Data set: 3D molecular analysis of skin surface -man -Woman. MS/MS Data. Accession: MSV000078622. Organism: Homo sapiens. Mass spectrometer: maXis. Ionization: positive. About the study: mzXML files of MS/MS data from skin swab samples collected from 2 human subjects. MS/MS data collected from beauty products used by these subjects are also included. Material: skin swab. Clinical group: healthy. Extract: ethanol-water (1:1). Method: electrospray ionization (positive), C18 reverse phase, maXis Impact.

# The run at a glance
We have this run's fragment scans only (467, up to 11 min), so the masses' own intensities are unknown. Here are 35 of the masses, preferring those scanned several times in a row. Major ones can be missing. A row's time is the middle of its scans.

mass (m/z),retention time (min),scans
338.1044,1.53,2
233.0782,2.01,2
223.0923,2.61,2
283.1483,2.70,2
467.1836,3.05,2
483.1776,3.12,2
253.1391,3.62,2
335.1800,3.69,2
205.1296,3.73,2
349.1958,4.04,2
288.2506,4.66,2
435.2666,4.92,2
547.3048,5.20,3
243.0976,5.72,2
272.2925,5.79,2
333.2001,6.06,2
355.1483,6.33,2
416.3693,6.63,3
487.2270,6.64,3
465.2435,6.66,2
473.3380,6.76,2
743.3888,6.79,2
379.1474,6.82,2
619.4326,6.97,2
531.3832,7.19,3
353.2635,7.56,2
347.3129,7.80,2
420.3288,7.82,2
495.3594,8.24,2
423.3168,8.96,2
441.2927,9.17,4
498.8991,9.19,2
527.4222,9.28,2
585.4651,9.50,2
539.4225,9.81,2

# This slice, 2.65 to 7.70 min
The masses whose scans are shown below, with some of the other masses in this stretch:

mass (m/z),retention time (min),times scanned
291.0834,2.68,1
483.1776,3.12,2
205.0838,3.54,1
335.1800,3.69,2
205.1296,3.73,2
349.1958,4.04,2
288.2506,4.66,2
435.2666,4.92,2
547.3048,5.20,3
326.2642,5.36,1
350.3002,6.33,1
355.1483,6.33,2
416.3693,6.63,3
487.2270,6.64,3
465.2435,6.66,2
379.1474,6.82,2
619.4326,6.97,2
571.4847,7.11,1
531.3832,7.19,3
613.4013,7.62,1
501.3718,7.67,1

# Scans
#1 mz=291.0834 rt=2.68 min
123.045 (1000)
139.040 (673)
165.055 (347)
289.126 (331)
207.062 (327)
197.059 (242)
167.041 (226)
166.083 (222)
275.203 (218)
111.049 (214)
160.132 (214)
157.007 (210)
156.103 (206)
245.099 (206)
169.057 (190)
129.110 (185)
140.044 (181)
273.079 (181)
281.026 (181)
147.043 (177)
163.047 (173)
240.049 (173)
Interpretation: Best ion formula, uncertain: C15H15O6+. Some main peaks are unassigned, so the spectrum may be mixed.

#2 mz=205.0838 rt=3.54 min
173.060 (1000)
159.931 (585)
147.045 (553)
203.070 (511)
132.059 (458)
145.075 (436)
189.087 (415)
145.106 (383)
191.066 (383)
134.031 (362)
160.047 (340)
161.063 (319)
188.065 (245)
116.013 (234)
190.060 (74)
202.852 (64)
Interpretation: Best ion formula, uncertain: C12H13O3+. A better scan would help confirm this. Some main peaks are unassigned, so the spectrum may be mixed.

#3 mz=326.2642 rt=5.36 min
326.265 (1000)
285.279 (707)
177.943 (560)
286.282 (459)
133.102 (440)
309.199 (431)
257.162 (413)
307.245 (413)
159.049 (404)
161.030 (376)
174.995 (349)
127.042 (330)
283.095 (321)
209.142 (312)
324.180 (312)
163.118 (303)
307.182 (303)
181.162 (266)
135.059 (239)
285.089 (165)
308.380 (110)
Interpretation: Best ion formula, uncertain: C17H37NNaO3+. Another ion of the same compound would help confirm this. Some main peaks are unassigned, so the spectrum may be mixed.

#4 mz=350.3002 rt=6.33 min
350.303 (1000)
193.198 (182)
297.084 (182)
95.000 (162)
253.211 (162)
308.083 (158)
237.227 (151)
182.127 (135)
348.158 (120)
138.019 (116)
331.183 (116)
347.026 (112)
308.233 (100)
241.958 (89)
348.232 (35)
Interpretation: Best ion formula, uncertain: C20H41NNaO2+. Another ion of the same compound would help confirm this.

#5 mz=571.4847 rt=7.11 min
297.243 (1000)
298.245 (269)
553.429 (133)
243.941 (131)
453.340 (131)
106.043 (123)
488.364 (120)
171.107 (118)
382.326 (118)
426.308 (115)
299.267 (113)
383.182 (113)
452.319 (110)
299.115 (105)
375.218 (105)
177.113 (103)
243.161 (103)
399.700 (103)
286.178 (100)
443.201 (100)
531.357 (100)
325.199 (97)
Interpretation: Best ion formula, uncertain: C32H68NaO6+. Another ion of the same compound would help confirm this. Some main peaks are unassigned, so the spectrum may be mixed.

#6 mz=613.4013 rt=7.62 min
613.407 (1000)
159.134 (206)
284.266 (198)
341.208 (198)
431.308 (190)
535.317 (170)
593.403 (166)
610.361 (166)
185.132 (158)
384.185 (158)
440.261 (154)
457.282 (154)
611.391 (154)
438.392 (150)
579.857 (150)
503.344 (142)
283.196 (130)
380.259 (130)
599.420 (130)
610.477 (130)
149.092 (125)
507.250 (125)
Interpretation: Best ion formula, uncertain: C35H58NaO7+. Another ion of the same compound would help confirm this. Some main peaks are unassigned, so the spectrum may be mixed.

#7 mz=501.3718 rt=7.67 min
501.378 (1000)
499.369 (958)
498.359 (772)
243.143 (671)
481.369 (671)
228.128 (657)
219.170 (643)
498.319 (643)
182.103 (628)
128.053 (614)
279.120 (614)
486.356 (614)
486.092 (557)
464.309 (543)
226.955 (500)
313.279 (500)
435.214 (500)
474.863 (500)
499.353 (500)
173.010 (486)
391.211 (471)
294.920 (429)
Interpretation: Best ion formula, uncertain: C26H54NaO7+. Another ion of the same compound would help confirm this. Some main peaks are unassigned, so the spectrum may be mixed.

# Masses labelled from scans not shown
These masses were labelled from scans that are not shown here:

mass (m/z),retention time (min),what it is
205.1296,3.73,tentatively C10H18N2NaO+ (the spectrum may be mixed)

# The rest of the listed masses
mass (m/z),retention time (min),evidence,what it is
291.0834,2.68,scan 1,tentatively C15H15O6+ (the spectrum may be mixed)
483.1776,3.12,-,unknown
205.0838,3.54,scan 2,tentatively C12H13O3+ (the spectrum may be mixed)
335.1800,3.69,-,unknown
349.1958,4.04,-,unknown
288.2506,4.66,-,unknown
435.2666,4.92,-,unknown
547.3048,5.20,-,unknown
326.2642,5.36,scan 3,tentatively C17H37NNaO3+ (the spectrum may be mixed)
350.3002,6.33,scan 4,tentatively C20H41NNaO2+
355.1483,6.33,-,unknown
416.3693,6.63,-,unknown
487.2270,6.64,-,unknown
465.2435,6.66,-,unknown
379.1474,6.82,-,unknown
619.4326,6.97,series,"probably a PEG-type polymer or detergent, in a series with steps of C2H4O"
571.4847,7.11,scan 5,tentatively C32H68NaO6+ (the spectrum may be mixed)
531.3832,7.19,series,"probably a PEG-type polymer or detergent, in a series with steps of C2H4O"
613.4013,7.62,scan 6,tentatively C35H58NaO7+ (the spectrum may be mixed)
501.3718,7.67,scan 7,tentatively C26H54NaO7+ (the spectrum may be mixed)